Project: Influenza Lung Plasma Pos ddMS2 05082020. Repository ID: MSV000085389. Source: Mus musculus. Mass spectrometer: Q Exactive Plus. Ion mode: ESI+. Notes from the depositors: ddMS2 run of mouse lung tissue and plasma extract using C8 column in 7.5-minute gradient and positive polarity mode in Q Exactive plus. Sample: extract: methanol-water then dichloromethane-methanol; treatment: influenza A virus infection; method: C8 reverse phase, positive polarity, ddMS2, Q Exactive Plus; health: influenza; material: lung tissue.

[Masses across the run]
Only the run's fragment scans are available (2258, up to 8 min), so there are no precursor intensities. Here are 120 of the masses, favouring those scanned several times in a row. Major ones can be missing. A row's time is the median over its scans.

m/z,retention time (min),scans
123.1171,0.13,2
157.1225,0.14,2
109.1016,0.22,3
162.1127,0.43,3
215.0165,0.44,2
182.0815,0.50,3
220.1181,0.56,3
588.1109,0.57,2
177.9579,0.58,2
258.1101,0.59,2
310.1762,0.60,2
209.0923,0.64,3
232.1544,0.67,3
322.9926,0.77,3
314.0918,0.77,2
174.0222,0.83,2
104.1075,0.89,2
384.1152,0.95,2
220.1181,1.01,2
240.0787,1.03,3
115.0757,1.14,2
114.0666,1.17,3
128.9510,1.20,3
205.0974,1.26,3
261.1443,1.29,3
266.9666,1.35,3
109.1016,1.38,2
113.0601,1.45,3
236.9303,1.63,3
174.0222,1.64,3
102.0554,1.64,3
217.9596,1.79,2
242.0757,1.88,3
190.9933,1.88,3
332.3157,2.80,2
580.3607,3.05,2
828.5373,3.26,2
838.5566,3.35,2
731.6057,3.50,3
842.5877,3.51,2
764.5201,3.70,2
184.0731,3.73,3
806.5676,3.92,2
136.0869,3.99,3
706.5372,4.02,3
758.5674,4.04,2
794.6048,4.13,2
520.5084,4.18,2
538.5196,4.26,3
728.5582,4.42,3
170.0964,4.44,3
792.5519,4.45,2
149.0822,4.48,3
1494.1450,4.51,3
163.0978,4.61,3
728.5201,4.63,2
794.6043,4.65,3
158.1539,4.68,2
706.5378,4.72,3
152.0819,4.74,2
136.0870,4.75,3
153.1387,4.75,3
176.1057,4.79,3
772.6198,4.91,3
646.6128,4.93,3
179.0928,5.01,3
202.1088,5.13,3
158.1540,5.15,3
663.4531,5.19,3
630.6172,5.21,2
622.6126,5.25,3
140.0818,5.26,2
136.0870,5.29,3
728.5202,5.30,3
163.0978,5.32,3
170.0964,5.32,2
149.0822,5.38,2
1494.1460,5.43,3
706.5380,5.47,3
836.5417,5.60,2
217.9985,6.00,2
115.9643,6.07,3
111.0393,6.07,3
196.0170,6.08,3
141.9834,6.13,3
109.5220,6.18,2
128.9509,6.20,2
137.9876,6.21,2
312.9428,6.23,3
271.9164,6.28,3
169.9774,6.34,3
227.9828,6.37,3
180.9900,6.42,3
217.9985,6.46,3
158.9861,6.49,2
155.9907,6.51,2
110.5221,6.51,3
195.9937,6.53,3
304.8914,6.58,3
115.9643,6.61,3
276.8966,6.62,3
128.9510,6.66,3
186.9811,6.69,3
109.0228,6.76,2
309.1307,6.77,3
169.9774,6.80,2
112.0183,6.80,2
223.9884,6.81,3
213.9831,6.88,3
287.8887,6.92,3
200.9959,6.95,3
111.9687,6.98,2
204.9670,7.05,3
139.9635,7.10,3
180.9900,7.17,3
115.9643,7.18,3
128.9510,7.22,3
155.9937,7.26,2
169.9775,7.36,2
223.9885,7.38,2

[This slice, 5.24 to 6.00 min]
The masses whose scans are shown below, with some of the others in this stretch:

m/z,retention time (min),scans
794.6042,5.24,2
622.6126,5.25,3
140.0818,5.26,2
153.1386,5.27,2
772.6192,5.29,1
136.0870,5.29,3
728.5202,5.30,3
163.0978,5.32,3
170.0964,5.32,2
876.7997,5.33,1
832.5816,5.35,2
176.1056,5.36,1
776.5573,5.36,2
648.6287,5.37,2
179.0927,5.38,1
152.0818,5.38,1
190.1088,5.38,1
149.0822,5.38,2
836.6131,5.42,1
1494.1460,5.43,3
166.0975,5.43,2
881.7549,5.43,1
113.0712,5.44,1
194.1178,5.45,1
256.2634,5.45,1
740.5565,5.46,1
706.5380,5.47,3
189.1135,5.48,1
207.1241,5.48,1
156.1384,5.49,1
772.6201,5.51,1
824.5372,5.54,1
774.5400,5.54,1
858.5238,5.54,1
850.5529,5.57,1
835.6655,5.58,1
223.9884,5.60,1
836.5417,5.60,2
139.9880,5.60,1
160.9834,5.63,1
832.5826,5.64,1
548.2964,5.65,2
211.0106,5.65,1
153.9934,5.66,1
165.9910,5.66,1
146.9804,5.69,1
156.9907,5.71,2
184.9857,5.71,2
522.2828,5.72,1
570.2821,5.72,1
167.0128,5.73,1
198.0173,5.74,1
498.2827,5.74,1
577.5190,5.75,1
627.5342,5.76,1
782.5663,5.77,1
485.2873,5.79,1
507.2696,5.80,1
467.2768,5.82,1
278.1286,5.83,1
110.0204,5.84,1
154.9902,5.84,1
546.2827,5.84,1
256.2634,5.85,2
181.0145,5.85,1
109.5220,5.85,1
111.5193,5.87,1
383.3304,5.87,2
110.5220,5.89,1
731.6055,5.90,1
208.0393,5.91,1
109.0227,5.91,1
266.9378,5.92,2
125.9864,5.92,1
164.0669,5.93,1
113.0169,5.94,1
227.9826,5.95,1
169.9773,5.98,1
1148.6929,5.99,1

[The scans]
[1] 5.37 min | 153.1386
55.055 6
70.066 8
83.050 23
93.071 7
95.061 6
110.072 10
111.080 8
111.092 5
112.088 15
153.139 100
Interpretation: Tentative composition C9H17N2+. This scan alone may not settle the call.

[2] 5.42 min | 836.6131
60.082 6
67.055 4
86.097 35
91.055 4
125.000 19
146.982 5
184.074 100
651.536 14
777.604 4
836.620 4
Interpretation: Tentative composition C46H88NNaO8P+. Class: Glycerophospholipids. This ion alone may not settle the call.
Peak assignments:
  m/z 836.620 C46H88NNaO8P+ precursor
  m/z 146.982 C2H5NaO4P+
  m/z 91.055 C7H7+
  m/z 86.097 C5H12N+
  m/z 67.055 C5H7+
  m/z 60.082 C3H10N+

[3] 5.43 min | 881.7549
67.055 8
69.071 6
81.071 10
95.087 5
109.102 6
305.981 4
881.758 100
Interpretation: A weak lead: HexCer 46:3;O2, C52H97NO8, [M+NH4]+.
Peak assignments:
  m/z 881.758 C52H101N2O8+ precursor
  m/z 109.102 C8H13+
  m/z 95.087 C7H11+
  m/z 81.071 C6H9+
  m/z 69.071 C5H9+
  m/z 67.055 C5H7+

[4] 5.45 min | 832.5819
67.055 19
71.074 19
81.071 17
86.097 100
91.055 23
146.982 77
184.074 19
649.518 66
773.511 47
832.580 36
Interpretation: Ion C46H84NNaO8P+, likely [M+Na]+ of C46H84NO8P; structure open. Class: Glycerophospholipids.
Peak assignments:
  m/z 832.580 C46H84NNaO8P+ precursor
  m/z 773.511 C43H75NaO8P+ (loss of C3H9N)
  m/z 146.982 C2H5NaO4P+
  m/z 91.055 C7H7+
  m/z 86.097 C5H12N+
  m/z 81.071 C6H9+
  m/z 67.055 C5H7+

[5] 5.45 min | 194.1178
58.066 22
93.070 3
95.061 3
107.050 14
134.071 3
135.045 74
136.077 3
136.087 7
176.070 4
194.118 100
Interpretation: Ion C11H16NO2+, likely [M]+ of C11H16NO2; structure open.
Ranked candidates for C11H16NO2 [M]+:
  (4-carboxyphenyl)methyl-trimethylazanium, C[N+](C)(C)Cc1ccc(C(=O)O)cc1, p=57%
  (3-carboxyphenyl)methyl-trimethylazanium, C[N+](C)(C)Cc1cccc(C(=O)O)c1, p=6%
  other, p=37%
Peak assignments:
  m/z 194.118 C11H16NO2+ precursor
  m/z 135.045 C8H7O2+ (loss of C3H9N)
  m/z 107.050 C7H7O+ (loss of C4H9NO)
  m/z 93.070 C7H9+
  m/z 58.066 C3H8N+

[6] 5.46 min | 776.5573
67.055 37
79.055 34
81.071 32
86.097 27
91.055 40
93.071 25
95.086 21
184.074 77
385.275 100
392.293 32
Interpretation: Tentative composition C45H79NO7P+.
Peak assignments:
  m/z 392.293 C20H43NO4P+
  m/z 184.074 C5H15NO4P+
  m/z 95.086 C7H11+
  m/z 93.071 C7H9+
  m/z 91.055 C7H7+
  m/z 86.097 C5H12N+
  m/z 81.071 C6H9+
  m/z 79.055 C6H7+
  m/z 67.055 C5H7+

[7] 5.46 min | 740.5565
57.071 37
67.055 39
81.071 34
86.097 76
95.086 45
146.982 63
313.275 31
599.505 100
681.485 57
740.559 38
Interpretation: Ion C40H80NNaO7P+, likely [M+Na]+ of C40H80NO7P; structure open. Class: Glycerophospholipids.
Peak assignments:
  m/z 740.559 C40H80NNaO7P+ precursor
  m/z 681.485 C37H71NaO7P+ (loss of C3H9N)
  m/z 313.275 C19H37O3+
  m/z 146.982 C2H5NaO4P+
  m/z 95.086 C7H11+
  m/z 86.097 C5H12N+
  m/z 81.071 C6H9+
  m/z 67.055 C5H7+
  m/z 57.071 C4H9+

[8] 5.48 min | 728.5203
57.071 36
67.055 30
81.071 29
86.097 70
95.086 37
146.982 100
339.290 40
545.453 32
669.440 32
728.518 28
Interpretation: Ion C38H76NNaO8P+, likely [M+Na]+ of C38H76NO8P; structure open. Class: Glycerophospholipids.
Peak assignments:
  m/z 728.518 C38H76NNaO8P+ precursor
  m/z 339.290 C19H40NaO3+
  m/z 146.982 C2H5NaO4P+
  m/z 95.086 C7H11+
  m/z 86.097 C5H12N+
  m/z 81.071 C6H9+
  m/z 67.055 C5H7+
  m/z 57.071 C4H9+

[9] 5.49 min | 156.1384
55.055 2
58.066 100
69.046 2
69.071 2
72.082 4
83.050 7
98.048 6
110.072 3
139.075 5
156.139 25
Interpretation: [M+H]+ of C9H17NO, probably Triacetonamine, CC1(C)CC(=O)CC(C)(C)N1. Class: Piperidines.
Ranked candidates for C9H17NO [M+H]+:
  Triacetonamine, CC1(C)CC(=O)CC(C)(C)N1, p=86%
  other, p=14%
Peak assignments:
  m/z 156.139 C9H18NO+ precursor
  m/z 83.050 C5H7O+ (loss of C4H11N)
  m/z 72.082 C4H10N+ (loss of C5H8O)
  m/z 58.066 C3H8N+ (loss of C6H10O)

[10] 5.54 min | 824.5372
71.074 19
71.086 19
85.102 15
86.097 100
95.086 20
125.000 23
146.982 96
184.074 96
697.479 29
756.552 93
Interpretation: By mass alone: 95.086 C7H11+, 86.097 C5H12N+, 85.102 C6H13+, 71.086 C5H11+.

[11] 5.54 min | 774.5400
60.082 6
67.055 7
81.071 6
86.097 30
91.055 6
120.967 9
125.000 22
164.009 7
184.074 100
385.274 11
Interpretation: Ion C45H77NO7P+, likely [M+H]+ of C45H76NO7P; structure open. This scan alone may not settle the call.
Peak assignments:
  m/z 184.074 C5H15NO4P+
  m/z 125.000 C2H6O4P+
  m/z 91.055 C7H7+
  m/z 86.097 C5H12N+
  m/z 81.071 C6H9+
  m/z 67.055 C5H7+
  m/z 60.082 C3H10N+

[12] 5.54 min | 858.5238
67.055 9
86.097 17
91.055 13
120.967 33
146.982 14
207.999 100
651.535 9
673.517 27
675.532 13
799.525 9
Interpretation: Probably PS 40:6, C46H78NO10P, as [M+Na]+. This ion alone may not settle the call.
Peak assignments:
  m/z 207.999 C3H8NNaO6P+
  m/z 146.982 C2H5NaO4P+
  m/z 91.055 C7H7+
  m/z 86.097 C5H12N+
  m/z 67.055 C5H7+

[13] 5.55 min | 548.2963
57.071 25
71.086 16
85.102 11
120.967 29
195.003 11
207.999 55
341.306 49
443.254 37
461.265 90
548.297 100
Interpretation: Ion formula C24H48NNaO9P+; adduct and structure open.

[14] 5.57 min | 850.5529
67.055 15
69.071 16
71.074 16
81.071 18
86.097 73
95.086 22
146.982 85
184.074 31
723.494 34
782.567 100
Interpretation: By mass alone: 95.086 C7H11+, 86.097 C5H12N+, 81.071 C6H9+, 69.071 C5H9+, 67.055 C5H7+.

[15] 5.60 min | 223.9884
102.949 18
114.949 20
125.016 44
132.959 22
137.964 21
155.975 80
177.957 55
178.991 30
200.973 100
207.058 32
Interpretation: Likely inorganic or metal-containing ion.

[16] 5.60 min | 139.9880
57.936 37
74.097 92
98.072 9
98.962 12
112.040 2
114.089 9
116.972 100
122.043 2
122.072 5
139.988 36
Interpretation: Likely inorganic or metal-containing ion. This scan alone may not settle the call.

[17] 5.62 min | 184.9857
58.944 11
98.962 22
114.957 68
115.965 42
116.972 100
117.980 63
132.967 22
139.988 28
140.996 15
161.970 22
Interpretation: Likely inorganic or metal-containing ion.

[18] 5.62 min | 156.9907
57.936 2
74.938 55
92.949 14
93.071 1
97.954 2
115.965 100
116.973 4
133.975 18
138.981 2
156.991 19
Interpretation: Likely inorganic or metal-containing ion.

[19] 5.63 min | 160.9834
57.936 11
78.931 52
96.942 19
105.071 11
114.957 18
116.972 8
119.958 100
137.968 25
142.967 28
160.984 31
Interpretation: Likely inorganic or metal-containing ion.

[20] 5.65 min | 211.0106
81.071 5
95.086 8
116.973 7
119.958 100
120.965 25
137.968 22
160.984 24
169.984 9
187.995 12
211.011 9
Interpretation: Likely inorganic or metal-containing ion.

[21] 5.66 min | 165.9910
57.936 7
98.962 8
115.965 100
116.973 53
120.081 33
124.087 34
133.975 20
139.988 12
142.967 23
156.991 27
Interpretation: Likely inorganic or metal-containing ion.

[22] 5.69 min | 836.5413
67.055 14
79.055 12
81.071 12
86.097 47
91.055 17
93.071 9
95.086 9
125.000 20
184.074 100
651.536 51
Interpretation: Elutes with scan 12, and together they fit one molecule, C46H78NO10P, as [M+Na]+ there and [M+H]+ here. The ion is then C46H79NO10P+.
Peak assignments:
  m/z 184.074 C5H15NO4P+
  m/z 125.000 C2H6O4P+
  m/z 95.086 C7H11+
  m/z 93.071 C7H9+
  m/z 91.055 C7H7+
  m/z 86.097 C5H12N+
  m/z 81.071 C6H9+
  m/z 79.055 C6H7+
  m/z 67.055 C5H7+

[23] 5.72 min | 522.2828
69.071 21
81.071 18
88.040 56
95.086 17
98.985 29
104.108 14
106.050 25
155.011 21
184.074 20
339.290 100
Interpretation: Probably LPS 18:2, C24H44NO9P, as [M+H]+.
Peak assignments:
  m/z 339.290 C21H39O3+
  m/z 184.074 C5H15NO4P+
  m/z 155.011 C3H8O5P+
  m/z 106.050 C3H8NO3+
  m/z 104.108 C5H14NO+
  m/z 98.985 H4O4P+
  m/z 95.086 C7H11+
  m/z 88.040 C3H6NO2+
  m/z 81.071 C6H9+
  m/z 69.071 C5H9+

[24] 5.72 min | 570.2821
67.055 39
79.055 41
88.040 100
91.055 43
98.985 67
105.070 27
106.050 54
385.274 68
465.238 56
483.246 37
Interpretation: Probably LPS 22:6, C28H44NO9P, as [M+H]+.
Peak assignments:
  m/z 106.050 C3H8NO3+
  m/z 105.070 C8H9+
  m/z 98.985 H4O4P+
  m/z 91.055 C7H7+
  m/z 88.040 C3H6NO2+
  m/z 79.055 C6H7+
  m/z 67.055 C5H7+

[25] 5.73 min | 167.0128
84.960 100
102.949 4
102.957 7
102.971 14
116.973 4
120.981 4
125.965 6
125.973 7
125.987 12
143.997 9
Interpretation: Likely inorganic or metal-containing ion.

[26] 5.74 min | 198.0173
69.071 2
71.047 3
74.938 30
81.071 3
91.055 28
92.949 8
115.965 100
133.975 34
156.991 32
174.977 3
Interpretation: Likely inorganic or metal-containing ion. This scan alone may not settle the call.

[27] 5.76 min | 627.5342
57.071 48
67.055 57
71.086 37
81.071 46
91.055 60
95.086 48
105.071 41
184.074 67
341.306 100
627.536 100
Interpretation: By mass alone: 105.071 C8H9+, 95.086 C7H11+, 91.055 C7H7+, 81.071 C6H9+, 71.086 C5H11+, 67.055 C5H7+, 57.071 C4H9+.

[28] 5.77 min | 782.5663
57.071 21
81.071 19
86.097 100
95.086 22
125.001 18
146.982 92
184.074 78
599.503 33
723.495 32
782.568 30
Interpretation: Ion C42H82NNaO8P+, likely [M+Na]+ of C42H82NO8P; structure open. Class: Glycerophospholipids.
Peak assignments:
  m/z 782.568 C42H82NNaO8P+ precursor
  m/z 723.495 C39H73NaO8P+ (loss of C3H9N)
  m/z 599.503 C37H68NaO4+
  m/z 146.982 C2H5NaO4P+
  m/z 95.086 C7H11+
  m/z 86.097 C5H12N+
  m/z 81.071 C6H9+
  m/z 57.071 C4H9+

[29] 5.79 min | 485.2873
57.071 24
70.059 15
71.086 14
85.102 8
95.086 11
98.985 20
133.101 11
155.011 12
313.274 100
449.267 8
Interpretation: Lipid LPG 16:0 (C22H45O9P, [M+H]+); chains and positions are not fixed.
Peak assignments:
  m/z 449.267 C22H42O7P+ (loss of 2 H2O)
  m/z 313.274 C19H37O3+
  m/z 155.011 C3H8O5P+
  m/z 133.101 C10H13+
  m/z 98.985 H4O4P+
  m/z 95.086 C7H11+
  m/z 85.102 C6H13+
  m/z 71.086 C5H11+
  m/z 57.071 C4H9+

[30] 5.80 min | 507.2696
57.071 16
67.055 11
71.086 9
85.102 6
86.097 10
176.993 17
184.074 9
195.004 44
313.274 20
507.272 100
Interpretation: Elutes with scan 29, and the two masses fit one molecule, C22H45O9P, as [M+H]+ there and [M+Na]+ here. Going by this scan only: By mass alone: 86.097 C5H12N+, 85.102 C6H13+, 71.086 C5H11+, 67.055 C5H7+, 57.071 C4H9+.

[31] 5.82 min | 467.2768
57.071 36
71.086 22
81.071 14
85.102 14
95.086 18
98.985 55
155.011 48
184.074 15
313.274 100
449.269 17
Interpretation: Appears at about the same time as scan 29, and together they fit one molecule, C22H45O9P, as [M+H]+ there and [M+H-H2O]+ here. So this ion is probably C22H44O8P+.
Peak assignments:
  m/z 449.269 C22H42O7P+ (loss of H2O)
  m/z 313.274 C19H37O3+
  m/z 155.011 C3H8O5P+
  m/z 98.985 H4O4P+
  m/z 95.086 C7H11+
  m/z 85.102 C6H13+
  m/z 81.071 C6H9+
  m/z 71.086 C5H11+
  m/z 57.071 C4H9+

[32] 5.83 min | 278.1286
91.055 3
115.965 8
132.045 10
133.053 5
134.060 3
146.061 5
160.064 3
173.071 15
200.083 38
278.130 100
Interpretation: [M+H]+ of C17H15N3O, probably Coelenteramine, Nc1ncc(-c2ccc(O)cc2)nc1Cc1ccccc1. Class: Phenols.
Ranked candidates for C17H15N3O [M+H]+:
  Coelenteramine, Nc1ncc(-c2ccc(O)cc2)nc1Cc1ccccc1, p=72%
  other, p=28%
Peak assignments:
  m/z 278.130 C17H16N3O+ precursor
  m/z 200.083 C11H10N3O+ (loss of C6H6)
  m/z 146.061 C9H8NO+
  m/z 133.053 C8H7NO+•
  m/z 132.045 C8H6NO+
  m/z 91.055 C7H7+ benzyl/tropylium

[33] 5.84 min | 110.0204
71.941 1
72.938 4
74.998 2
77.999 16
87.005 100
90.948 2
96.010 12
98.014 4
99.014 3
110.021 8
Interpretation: Likely inorganic or metal-containing ion. This scan alone may not settle the call.

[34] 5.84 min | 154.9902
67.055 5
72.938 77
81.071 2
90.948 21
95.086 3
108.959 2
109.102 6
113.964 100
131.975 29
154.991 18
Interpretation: Likely inorganic or metal-containing ion.

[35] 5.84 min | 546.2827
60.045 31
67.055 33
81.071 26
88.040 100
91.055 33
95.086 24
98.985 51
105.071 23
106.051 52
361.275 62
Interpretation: Probably LPS 20:4, C26H44NO9P, as [M+H]+.
Peak assignments:
  m/z 361.275 C23H37O3+
  m/z 106.051 C3H8NO3+
  m/z 105.071 C8H9+
  m/z 98.985 H4O4P+
  m/z 95.086 C7H11+
  m/z 91.055 C7H7+
  m/z 88.040 C3H6NO2+
  m/z 81.071 C6H9+
  m/z 67.055 C5H7+
  m/z 60.045 C2H6NO+

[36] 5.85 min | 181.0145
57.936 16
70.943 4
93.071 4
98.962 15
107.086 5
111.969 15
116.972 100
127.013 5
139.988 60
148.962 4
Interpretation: Likely inorganic or metal-containing ion.

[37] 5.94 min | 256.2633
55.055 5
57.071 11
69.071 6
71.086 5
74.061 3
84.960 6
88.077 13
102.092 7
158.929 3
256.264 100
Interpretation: [M+H]+ of C16H33NO; a weak lead is Palmitamide, CCCCCCCCCCCCCCCC(N)=O or something close to it. Class: Fatty Acyls.
Peak assignments:
  m/z 256.264 C16H34NO+ precursor
  m/z 102.092 C5H12NO+
  m/z 88.077 C4H10NO+
  m/z 74.061 C3H8NO+
  m/z 71.086 C5H11+
  m/z 69.071 C5H9+
  m/z 57.071 C4H9+
  m/z 55.055 C4H7+

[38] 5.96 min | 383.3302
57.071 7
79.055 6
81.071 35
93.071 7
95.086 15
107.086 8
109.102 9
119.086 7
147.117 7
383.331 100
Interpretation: [M+H]+ of C27H42O; a weak lead is 3,5-cholestadien-7-one, CC(C)CCCC(C)C1CCC2C3C(=O)C=C4C=CCCC4(C)C3CCC12C or something close to it. Class: Steroids and steroid derivatives.
Ranked candidates for C27H42O [M+H]+:
  3,5-cholestadien-7-one, CC(C)CCCC(C)C1CCC2C3C(=O)C=C4C=CCCC4(C)C3CCC12C, p=32%
  CC(C)CCCC(C)C1CCC2C3=CC=C4CC(=O)CCC4(C)C3CCC21C, p=20%
  CC(C)CCCC(C)C1CCC2C3=CC(=O)C4CC=CCC4(C)C3CCC21C, p=6%
  other, p=42%
Peak assignments:
  m/z 383.331 C27H43O+ precursor
  m/z 147.117 C11H15+
  m/z 119.086 C9H11+
  m/z 109.102 C8H13+
  m/z 107.086 C8H11+
  m/z 95.086 C7H11+
  m/z 93.071 C7H9+
  m/z 81.071 C6H9+
  m/z 79.055 C6H7+
  m/z 57.071 C4H9+

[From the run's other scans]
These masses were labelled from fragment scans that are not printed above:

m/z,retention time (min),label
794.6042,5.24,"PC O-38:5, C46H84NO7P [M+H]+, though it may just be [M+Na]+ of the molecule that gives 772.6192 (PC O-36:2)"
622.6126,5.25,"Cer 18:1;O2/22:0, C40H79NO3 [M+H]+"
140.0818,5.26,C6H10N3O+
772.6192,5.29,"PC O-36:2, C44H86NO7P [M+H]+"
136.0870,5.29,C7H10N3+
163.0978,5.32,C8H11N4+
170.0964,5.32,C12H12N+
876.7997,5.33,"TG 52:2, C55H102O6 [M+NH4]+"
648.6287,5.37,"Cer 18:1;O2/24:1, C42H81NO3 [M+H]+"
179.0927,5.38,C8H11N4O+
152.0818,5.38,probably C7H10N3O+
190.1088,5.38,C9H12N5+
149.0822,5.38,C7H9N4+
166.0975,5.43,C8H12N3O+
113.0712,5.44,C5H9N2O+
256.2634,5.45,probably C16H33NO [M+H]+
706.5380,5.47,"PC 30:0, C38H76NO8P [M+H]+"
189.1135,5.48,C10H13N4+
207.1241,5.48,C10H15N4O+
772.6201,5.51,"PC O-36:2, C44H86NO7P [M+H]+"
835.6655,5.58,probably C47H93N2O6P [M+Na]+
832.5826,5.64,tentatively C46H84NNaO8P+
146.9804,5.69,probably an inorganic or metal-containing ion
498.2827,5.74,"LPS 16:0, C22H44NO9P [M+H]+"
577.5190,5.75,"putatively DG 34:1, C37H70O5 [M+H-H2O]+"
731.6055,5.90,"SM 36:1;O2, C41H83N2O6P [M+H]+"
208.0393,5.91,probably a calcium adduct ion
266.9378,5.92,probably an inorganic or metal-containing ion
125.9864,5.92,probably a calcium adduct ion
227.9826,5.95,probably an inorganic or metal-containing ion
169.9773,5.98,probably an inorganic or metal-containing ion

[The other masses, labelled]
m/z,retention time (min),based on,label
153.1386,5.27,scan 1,tentatively C9H17N2+
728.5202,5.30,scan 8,probably C38H76NO8P [M+Na]+
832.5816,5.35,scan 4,probably C46H84NO8P [M+Na]+
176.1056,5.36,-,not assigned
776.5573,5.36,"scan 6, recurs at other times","tentatively C45H79NO7P+ (perhaps background, or a peak's tail)"
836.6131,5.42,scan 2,tentatively C46H88NNaO8P+
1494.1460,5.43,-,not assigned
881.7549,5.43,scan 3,"tentatively HexCer 46:3;O2, C52H97NO8 [M+NH4]+"
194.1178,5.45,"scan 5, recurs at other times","probably C11H16NO2 [M]+ (perhaps background, or a peak's tail)"
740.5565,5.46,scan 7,probably C40H80NO7P [M+Na]+
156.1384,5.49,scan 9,"likely Triacetonamine, C9H17NO [M+H]+, usually a lab contaminant"
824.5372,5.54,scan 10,not assigned
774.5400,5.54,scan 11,probably C45H76NO7P [M+H]+
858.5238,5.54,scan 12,"likely PS 40:6, C46H78NO10P [M+Na]+"
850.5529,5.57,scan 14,not assigned
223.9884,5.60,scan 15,probably an inorganic or metal-containing ion
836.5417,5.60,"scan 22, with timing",probably [M+H]+ of the molecule that gives 858.5238 (likely PS 40:6)
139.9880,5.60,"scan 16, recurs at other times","probably an inorganic or metal-containing ion (perhaps background, or a peak's tail)"
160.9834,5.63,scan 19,probably an inorganic or metal-containing ion
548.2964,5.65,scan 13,probably C24H48NNaO9P+
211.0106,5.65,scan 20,probably an inorganic or metal-containing ion
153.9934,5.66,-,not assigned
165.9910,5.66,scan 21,probably an inorganic or metal-containing ion
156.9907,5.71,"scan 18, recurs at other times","probably an inorganic or metal-containing ion (perhaps background, or a peak's tail)"
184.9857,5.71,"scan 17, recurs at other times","probably an inorganic or metal-containing ion (perhaps background, or a peak's tail)"
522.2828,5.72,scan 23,"likely LPS 18:2, C24H44NO9P [M+H]+"
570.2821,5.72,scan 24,"likely LPS 22:6, C28H44NO9P [M+H]+"
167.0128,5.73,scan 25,probably an inorganic or metal-containing ion
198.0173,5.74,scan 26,probably an inorganic or metal-containing ion
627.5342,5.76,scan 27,not assigned
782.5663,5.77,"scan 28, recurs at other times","probably C42H82NO8P [M+Na]+ (perhaps background, or a peak's tail)"
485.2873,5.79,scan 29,"LPG 16:0, C22H45O9P [M+H]+"
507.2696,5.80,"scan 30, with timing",probably [M+Na]+ of the molecule that gives 485.2873 (LPG 16:0)
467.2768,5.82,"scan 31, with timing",probably [M+H-H2O]+ of the molecule that gives 485.2873 (LPG 16:0)
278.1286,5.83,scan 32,"likely Coelenteramine, C17H15N3O [M+H]+"
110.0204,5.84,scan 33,probably an inorganic or metal-containing ion
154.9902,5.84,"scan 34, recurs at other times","probably an inorganic or metal-containing ion (perhaps background, or a peak's tail)"
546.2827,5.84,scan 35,"likely LPS 20:4, C26H44NO9P [M+H]+"
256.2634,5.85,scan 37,"tentatively Palmitamide or an isomer, C16H33NO [M+H]+, usually a lab contaminant"
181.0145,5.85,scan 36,probably an inorganic or metal-containing ion
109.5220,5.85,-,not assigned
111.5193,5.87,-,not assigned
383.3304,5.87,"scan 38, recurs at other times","tentatively 3,5-cholestadien-7-one or an isomer, C27H42O [M+H]+ (perhaps background, or a peak's tail)"
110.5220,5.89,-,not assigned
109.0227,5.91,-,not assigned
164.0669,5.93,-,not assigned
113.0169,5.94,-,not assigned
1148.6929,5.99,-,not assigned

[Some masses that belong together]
- At 5.54 min, 2 masses probably come from one molecule, likely PS 40:6 (C46H78NO10P): 858.5238 [M+Na]+ and 836.5417 [M+H]+.
- At 5.79 min, 3 masses probably come from one molecule, LPG 16:0 (C22H45O9P): 485.2873 [M+H]+, 507.2696 [M+Na]+ and 467.2768 [M+H-H2O]+.